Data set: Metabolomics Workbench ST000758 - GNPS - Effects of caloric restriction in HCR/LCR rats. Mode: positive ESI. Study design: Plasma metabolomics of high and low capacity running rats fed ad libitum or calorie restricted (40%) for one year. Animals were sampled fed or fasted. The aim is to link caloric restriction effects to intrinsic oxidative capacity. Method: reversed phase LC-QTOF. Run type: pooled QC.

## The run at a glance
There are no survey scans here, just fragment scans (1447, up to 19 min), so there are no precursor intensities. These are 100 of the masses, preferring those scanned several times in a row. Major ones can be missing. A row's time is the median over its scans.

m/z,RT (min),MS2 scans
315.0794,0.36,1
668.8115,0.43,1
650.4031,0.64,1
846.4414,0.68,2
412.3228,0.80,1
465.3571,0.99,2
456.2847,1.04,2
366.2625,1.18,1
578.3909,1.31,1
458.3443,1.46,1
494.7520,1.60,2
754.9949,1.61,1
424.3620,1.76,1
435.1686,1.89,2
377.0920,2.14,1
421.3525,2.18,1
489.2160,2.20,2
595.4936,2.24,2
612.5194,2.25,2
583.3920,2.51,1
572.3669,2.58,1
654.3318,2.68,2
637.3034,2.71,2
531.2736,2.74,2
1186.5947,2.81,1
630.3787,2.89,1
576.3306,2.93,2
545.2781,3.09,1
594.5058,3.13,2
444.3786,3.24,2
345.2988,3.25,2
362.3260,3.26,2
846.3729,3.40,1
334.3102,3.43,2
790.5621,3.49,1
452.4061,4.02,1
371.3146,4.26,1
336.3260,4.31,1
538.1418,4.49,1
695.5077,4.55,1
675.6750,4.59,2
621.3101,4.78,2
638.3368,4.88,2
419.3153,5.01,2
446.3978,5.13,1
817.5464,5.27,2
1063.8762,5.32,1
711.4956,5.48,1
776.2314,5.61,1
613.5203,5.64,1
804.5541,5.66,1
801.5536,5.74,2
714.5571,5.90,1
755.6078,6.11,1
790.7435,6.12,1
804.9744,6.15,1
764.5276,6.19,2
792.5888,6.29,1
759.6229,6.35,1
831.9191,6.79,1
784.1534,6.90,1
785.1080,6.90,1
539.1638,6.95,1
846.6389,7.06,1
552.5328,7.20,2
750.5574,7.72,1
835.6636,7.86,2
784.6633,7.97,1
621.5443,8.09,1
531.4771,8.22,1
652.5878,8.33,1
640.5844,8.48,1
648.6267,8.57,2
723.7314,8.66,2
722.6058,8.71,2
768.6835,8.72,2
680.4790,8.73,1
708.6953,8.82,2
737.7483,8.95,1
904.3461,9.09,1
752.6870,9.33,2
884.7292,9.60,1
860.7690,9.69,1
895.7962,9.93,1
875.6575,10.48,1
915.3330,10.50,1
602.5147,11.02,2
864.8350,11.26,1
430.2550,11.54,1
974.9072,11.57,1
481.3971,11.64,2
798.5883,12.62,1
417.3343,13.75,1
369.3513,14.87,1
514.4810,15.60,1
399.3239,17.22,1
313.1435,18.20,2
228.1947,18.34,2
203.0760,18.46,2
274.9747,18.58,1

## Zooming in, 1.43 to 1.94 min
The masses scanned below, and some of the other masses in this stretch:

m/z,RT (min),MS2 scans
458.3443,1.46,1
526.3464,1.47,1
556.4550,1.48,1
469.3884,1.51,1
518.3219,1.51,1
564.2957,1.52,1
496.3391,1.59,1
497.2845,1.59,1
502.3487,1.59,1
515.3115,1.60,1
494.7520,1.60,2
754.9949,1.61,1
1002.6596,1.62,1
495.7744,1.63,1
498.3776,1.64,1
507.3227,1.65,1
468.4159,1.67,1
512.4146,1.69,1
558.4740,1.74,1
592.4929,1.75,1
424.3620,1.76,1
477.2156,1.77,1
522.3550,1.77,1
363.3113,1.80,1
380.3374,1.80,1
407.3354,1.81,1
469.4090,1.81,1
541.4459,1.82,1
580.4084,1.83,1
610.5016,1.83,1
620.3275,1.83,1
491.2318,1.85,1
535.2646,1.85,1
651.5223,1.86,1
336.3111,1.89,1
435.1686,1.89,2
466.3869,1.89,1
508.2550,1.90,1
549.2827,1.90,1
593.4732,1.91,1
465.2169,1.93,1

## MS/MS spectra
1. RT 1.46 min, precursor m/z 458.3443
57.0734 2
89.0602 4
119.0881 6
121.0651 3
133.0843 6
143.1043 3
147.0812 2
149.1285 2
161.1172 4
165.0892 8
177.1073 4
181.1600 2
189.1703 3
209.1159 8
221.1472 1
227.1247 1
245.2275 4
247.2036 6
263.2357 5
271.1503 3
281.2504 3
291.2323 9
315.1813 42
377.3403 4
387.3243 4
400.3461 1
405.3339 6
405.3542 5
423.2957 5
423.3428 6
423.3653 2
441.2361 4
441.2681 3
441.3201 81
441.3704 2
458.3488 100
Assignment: Ion formula probably C25H48NO6+. A better scan would help confirm this. (p = 0.60).
Assigned peaks: m/z 458.3488 C25H48NO6+ (precursor); m/z 441.3201 C25H45O6+ loss of NH3; m/z 315.1813 C16H27O6+; m/z 263.2357 C18H31O+; m/z 245.2275 C18H29+; m/z 161.1172 C8H17O3+
Possible structures for C25H44O6 [M+NH4]+ (probability): 0.27 CCCCCCC(C)(C)c1ccc(OCCOCCOCCOCCOCCO)cc1; 0.03 CCCCCCCCCc1ccc(OCCOCCOCCOCCOCCO)cc1; 0.70 other

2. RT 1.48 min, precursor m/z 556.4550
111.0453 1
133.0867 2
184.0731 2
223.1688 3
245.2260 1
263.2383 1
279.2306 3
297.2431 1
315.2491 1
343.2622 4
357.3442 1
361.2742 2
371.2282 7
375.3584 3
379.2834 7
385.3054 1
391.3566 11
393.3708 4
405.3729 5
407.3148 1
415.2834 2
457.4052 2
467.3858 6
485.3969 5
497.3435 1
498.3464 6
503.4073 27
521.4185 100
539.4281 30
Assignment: Losses from the precursor: NH3 to 539.4281, H2O + NH3 to 521.4185.

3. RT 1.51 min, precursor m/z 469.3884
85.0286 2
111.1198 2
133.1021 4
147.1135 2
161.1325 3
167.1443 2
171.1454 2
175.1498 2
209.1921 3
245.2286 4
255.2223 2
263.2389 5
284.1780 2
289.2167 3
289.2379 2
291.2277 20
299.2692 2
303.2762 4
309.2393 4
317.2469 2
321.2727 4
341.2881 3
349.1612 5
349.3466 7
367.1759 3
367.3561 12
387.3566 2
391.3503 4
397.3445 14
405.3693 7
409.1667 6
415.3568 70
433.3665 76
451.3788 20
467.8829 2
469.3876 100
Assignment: Ion C28H53O5+, likely [M+H]+ of C28H52O5; structure open. (p = 0.86).
Assigned peaks: m/z 469.3876 C28H53O5+ (precursor); m/z 451.3788 C28H51O4+ loss of H2O; m/z 433.3665 C28H49O3+ loss of 2 H2O; m/z 415.3568 C28H47O2+ loss of 3 H2O; m/z 367.3561 C24H47O2+; m/z 349.3466 C24H45O+; m/z 263.2389 C18H31O+; m/z 161.1325 C12H17+; m/z 133.1021 C10H13+

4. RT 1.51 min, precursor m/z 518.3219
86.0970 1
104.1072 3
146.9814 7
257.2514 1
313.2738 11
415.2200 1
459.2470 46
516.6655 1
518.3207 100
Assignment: A weak lead: LPC 16:0, C24H50NO7P, [M+Na]+. (p = 0.63).
Assigned peaks: m/z 518.3207 C24H50NNaO7P+ (precursor); m/z 459.2470 C21H41NaO7P+ loss of C3H9N; m/z 313.2738 C19H37O3+; m/z 146.9814 C2H5NaO4P+; m/z 104.1072 C5H14NO+

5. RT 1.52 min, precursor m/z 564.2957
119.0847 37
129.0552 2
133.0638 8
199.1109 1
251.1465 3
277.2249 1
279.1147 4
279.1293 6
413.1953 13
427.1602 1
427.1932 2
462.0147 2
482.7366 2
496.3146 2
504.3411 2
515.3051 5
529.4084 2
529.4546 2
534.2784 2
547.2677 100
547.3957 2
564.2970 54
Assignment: Ion formula probably C33H42NO7+. (p = 0.57).
Assigned peaks: m/z 564.2970 C33H42NO7+ (precursor); m/z 547.2677 C33H39O7+ loss of NH3; m/z 413.1953 C24H29O6+; m/z 119.0847 C9H11+

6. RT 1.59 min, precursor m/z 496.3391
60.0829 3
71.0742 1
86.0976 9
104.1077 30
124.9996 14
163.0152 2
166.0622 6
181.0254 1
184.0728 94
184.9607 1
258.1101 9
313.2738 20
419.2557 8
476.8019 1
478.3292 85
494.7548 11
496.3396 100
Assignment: Comes out with scan 4, and the two masses fit one molecule, C24H50NO7P, as [M+Na]+ there and [M+H]+ here. Level 3: LPC 16:0 | C24H50NO7P | [M+H]+.
Assigned peaks: m/z 496.3396 C24H51NO7P+ (precursor); m/z 478.3292 C24H49NO6P+ loss of H2O; m/z 419.2557 C21H40O6P+; m/z 313.2738 C19H37O3+; m/z 258.1101 C8H21NO6P+; m/z 184.0728 C5H15NO4P+; m/z 166.0622 C5H13NO3P+; m/z 124.9996 C2H6O4P+; m/z 104.1077 C5H14NO+; m/z 86.0976 C5H12N+

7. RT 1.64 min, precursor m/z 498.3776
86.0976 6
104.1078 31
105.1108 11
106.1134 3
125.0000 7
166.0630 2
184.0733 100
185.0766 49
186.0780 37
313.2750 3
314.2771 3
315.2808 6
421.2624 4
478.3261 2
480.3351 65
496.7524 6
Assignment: Fragments with one fitting formula: 104.1078 C5H14NO+, 86.0976 C5H12N+.

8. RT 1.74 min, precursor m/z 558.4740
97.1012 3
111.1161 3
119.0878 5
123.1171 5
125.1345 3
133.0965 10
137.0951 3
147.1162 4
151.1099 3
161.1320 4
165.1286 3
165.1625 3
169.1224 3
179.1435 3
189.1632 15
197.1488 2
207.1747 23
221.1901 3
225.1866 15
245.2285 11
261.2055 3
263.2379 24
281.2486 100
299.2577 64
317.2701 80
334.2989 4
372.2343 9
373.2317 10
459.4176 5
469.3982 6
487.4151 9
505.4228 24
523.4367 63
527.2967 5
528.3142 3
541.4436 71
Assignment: Ion formula probably C32H64NO6+. (p = 0.89).
Assigned peaks: m/z 541.4436 C32H61O6+ loss of NH3; m/z 523.4367 C32H59O5+ loss of H2O + NH3; m/z 505.4228 C32H57O4+ loss of 2 H2O + NH3; m/z 487.4151 C32H55O3+; m/z 459.4176 C31H55O2+; m/z 317.2701 C18H37O4+; m/z 299.2577 C18H35O3+; m/z 281.2486 C18H33O2+; m/z 263.2379 C18H31O+; m/z 245.2285 C18H29+; m/z 225.1866 C14H25O2+; m/z 207.1747 C14H23O+; m/z 189.1632 C14H21+; m/z 123.1171 C9H15+

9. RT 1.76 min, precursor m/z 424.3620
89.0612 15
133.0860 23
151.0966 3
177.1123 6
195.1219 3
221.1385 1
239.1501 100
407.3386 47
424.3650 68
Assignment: [M+NH4]+ of C22H46O6; probably Laureth-5, CCCCCCCCCCCCOCCOCCOCCOCCOCCO or a near isomer. (p = 0.78). Likely class: Organooxygen compounds.
Assigned peaks: m/z 424.3650 C22H50NO6+ (precursor); m/z 407.3386 C22H47O6+ loss of NH3; m/z 239.1501 C10H23O6+

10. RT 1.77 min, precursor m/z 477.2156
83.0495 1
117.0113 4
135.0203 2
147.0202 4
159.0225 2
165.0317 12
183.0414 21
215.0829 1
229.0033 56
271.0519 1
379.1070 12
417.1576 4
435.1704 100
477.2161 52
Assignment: Ion formula probably C22H39O7P2+. (p = 0.74). Likely class: Benzene and substituted derivatives.
Assigned peaks: m/z 477.2161 C22H39O7P2+ (precursor); m/z 435.1704 C19H33O7P2+ loss of C3H6; m/z 379.1070 C15H25O7P2+ loss of C7H14; m/z 229.0033 C5H11O6P2+; m/z 165.0317 C5H10O4P+; m/z 147.0202 C5H8O3P+

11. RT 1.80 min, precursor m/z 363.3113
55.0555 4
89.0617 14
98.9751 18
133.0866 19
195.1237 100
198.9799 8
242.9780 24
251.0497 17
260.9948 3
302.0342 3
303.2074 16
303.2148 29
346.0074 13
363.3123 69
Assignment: Tentatively 3,6,9,12-Tetraoxatetracosan-1-ol, CCCCCCCCCCCCOCCOCCOCCOCCO or a related isomer (C20H42O5, [M+H]+).

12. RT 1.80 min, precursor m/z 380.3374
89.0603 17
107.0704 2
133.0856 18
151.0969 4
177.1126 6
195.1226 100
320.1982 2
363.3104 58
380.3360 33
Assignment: Elutes with scan 11, and together they fit one molecule, C20H42O5, as [M+H]+ there and [M+NH4]+ here. [M+NH4]+ of C20H42O5; probably 3,6,9,12-Tetraoxatetracosan-1-ol, CCCCCCCCCCCCOCCOCCOCCOCCO or a near isomer. (p = 0.79). Likely class: Organooxygen compounds.
Assigned peaks: m/z 380.3360 C20H46NO5+ (precursor); m/z 363.3104 C20H43O5+ loss of NH3; m/z 195.1226 C8H19O5+

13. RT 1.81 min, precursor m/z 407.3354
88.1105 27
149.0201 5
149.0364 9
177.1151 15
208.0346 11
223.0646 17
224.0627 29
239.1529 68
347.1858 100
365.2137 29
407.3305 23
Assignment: Comes out with scan 9, and together they fit one molecule, C22H46O6, as [M+NH4]+ there and [M+H]+ here. That would make the ion C22H47O6+.

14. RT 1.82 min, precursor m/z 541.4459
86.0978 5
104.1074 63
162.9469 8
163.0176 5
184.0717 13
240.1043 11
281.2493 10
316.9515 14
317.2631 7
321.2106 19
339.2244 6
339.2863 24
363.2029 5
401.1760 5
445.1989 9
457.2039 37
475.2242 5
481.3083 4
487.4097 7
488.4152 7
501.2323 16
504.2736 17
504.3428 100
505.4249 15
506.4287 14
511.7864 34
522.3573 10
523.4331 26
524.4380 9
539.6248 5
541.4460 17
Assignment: Ion formula probably C32H61O6+. Another ion of the same compound would help confirm this.

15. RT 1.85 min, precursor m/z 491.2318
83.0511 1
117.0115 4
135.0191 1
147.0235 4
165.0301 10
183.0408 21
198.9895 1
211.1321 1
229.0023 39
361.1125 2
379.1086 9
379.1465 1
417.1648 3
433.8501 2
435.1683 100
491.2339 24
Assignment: Ion formula probably C23H41O7P2+. (p = 0.59). Likely class: Benzene and substituted derivatives.
Assigned peaks: m/z 491.2339 C23H41O7P2+ (precursor); m/z 435.1683 C19H33O7P2+ loss of C4H8; m/z 379.1086 C15H25O7P2+; m/z 229.0023 C5H11O6P2+

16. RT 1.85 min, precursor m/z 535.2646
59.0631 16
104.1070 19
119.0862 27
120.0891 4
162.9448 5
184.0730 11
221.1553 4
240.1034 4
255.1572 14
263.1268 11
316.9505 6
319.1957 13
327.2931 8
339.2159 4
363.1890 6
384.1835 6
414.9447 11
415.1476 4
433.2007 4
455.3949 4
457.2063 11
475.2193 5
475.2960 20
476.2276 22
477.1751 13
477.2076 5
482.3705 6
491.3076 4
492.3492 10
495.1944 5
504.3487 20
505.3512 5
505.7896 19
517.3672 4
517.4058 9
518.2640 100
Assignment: Ion formula probably C30H40NaO7+.

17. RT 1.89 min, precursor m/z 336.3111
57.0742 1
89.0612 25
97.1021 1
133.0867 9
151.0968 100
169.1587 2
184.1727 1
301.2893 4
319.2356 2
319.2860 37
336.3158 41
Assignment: Tentatively Triethylene Glycol Monododecyl Ether, CCCCCCCCCCCCOCCOCCOCCO or a related isomer (C18H38O4, [M+NH4]+). (p = 0.70). Likely class: Organooxygen compounds.
Assigned peaks: m/z 319.2860 C18H39O4+ loss of NH3; m/z 151.0968 C6H15O4+

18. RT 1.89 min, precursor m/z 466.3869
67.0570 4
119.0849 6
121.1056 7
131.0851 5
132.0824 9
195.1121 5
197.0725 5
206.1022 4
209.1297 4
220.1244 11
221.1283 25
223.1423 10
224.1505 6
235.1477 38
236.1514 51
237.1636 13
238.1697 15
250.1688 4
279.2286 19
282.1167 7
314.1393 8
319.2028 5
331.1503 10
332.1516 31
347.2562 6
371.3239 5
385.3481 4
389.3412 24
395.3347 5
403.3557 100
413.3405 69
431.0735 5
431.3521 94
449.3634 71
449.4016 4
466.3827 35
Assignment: Ion formula probably C28H52NO4+. (p = 0.76).
Assigned peaks: m/z 449.3634 C28H49O4+ loss of NH3; m/z 431.3521 C28H47O3+ loss of H2O + NH3; m/z 413.3405 C28H45O2+ loss of 2 H2O + NH3; m/z 403.3557 C27H47O2+ loss of CH5NO2; m/z 389.3412 C26H45O2+ loss of C2H7NO2; m/z 237.1636 C18H21+; m/z 235.1477 C18H19+; m/z 131.0851 C10H11+; m/z 119.0849 C9H11+
Possible structures for C28H48O4 [M+NH4]+ (probability): 0.21 CC(C)CCCC(C)C1CCC2C(CC(=O)O)C(C3(C)CCC(O)CC3=O)CCC2(C)C1; 0.03 CC=CCC1C(CC)C=CC(CCCCCCCC(=O)O)C1CCCCCCCC(=O)O; 0.76 other

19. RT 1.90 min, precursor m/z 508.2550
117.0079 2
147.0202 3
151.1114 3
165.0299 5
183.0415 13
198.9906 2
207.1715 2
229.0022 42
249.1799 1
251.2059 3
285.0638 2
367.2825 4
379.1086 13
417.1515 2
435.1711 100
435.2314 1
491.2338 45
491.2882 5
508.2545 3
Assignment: Ion formula probably C23H44NO7P2+. (p = 0.57).
Assigned peaks: m/z 508.2545 C23H44NO7P2+ (precursor); m/z 491.2338 C23H41O7P2+ loss of NH3; m/z 435.1711 C19H33O7P2+ loss of C4H11N; m/z 379.1086 C15H25O7P2+; m/z 229.0022 C5H11O6P2+

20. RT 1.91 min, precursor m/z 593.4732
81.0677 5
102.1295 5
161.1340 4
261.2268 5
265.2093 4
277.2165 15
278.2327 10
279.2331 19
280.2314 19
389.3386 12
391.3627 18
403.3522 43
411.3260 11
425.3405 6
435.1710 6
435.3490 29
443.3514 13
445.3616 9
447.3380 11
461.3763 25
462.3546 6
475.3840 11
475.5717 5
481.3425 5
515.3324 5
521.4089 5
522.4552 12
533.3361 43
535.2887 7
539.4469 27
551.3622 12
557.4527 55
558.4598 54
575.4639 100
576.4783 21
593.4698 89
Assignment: Losses from the precursor: H2O to 575.4639, 2 H2O to 557.4527.

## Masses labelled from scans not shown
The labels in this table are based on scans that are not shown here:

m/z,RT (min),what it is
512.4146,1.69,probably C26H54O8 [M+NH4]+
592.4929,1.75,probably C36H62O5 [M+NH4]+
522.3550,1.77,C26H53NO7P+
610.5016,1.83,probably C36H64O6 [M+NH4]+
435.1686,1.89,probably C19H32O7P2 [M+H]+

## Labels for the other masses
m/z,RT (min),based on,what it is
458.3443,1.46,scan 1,tentatively C25H48NO6+
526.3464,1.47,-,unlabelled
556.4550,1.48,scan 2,unlabelled
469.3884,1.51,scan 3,probably C28H52O5 [M+H]+
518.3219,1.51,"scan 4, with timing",probably [M+Na]+ of the molecule that gives 496.3391 (LPC 16:0)
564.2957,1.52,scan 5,tentatively C33H42NO7+
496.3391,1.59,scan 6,"LPC 16:0, C24H50NO7P [M+H]+"
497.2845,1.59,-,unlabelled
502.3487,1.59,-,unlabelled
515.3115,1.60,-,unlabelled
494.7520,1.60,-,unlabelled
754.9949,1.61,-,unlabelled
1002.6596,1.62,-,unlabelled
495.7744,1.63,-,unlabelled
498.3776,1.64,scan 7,unlabelled
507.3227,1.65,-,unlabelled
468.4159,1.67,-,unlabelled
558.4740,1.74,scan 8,tentatively C32H64NO6+
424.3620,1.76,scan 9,"likely Laureth-5 or an isomer, C22H46O6 [M+NH4]+, usually a lab contaminant"
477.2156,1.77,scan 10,tentatively C22H39O7P2+
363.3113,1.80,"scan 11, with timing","probably [M+H]+ of the molecule that gives 380.3374 (likely 3,6,9,12-Tetraoxatetracosan-1-ol or an isomer), usually a lab contaminant"
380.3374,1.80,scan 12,"likely 3,6,9,12-Tetraoxatetracosan-1-ol or an isomer, C20H42O5 [M+NH4]+, usually a lab contaminant"
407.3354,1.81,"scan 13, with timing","probably [M+H]+ of the molecule that gives 424.3620 (likely Laureth-5 or an isomer), usually a lab contaminant"
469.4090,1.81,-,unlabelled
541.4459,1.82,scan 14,tentatively C32H61O6+
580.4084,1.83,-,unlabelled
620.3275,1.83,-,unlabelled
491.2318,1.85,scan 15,tentatively C23H41O7P2+
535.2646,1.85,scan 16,tentatively C30H40NaO7+
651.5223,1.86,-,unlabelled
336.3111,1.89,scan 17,"tentatively Triethylene Glycol Monododecyl Ether or an isomer, C18H38O4 [M+NH4]+, usually a lab contaminant"
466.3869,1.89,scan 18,tentatively C28H52NO4+
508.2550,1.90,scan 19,tentatively C23H44NO7P2+
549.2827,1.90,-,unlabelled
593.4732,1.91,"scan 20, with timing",probably [M+H]+ of the molecule that gives 610.5016 (C36H64O6)
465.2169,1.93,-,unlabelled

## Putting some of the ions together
- At 1.59 min, 2 masses probably come from one molecule, LPC 16:0 (C24H50NO7P): 496.3391 [M+H]+ and 518.3219 [M+Na]+.
- At 1.76 min, 2 masses probably come from one molecule, likely Laureth-5 or an isomer (C22H46O6), usually a lab contaminant: 424.3620 [M+NH4]+ and 407.3354 [M+H]+.
- At 1.80 min, 2 masses probably come from one molecule, likely 3,6,9,12-Tetraoxatetracosan-1-ol or an isomer (C20H42O5), usually a lab contaminant: 380.3374 [M+NH4]+ and 363.3113 [M+H]+.
- At 1.83 min, 2 masses probably come from one molecule, C36H64O6: 610.5016 [M+NH4]+ and 593.4732 [M+H]+.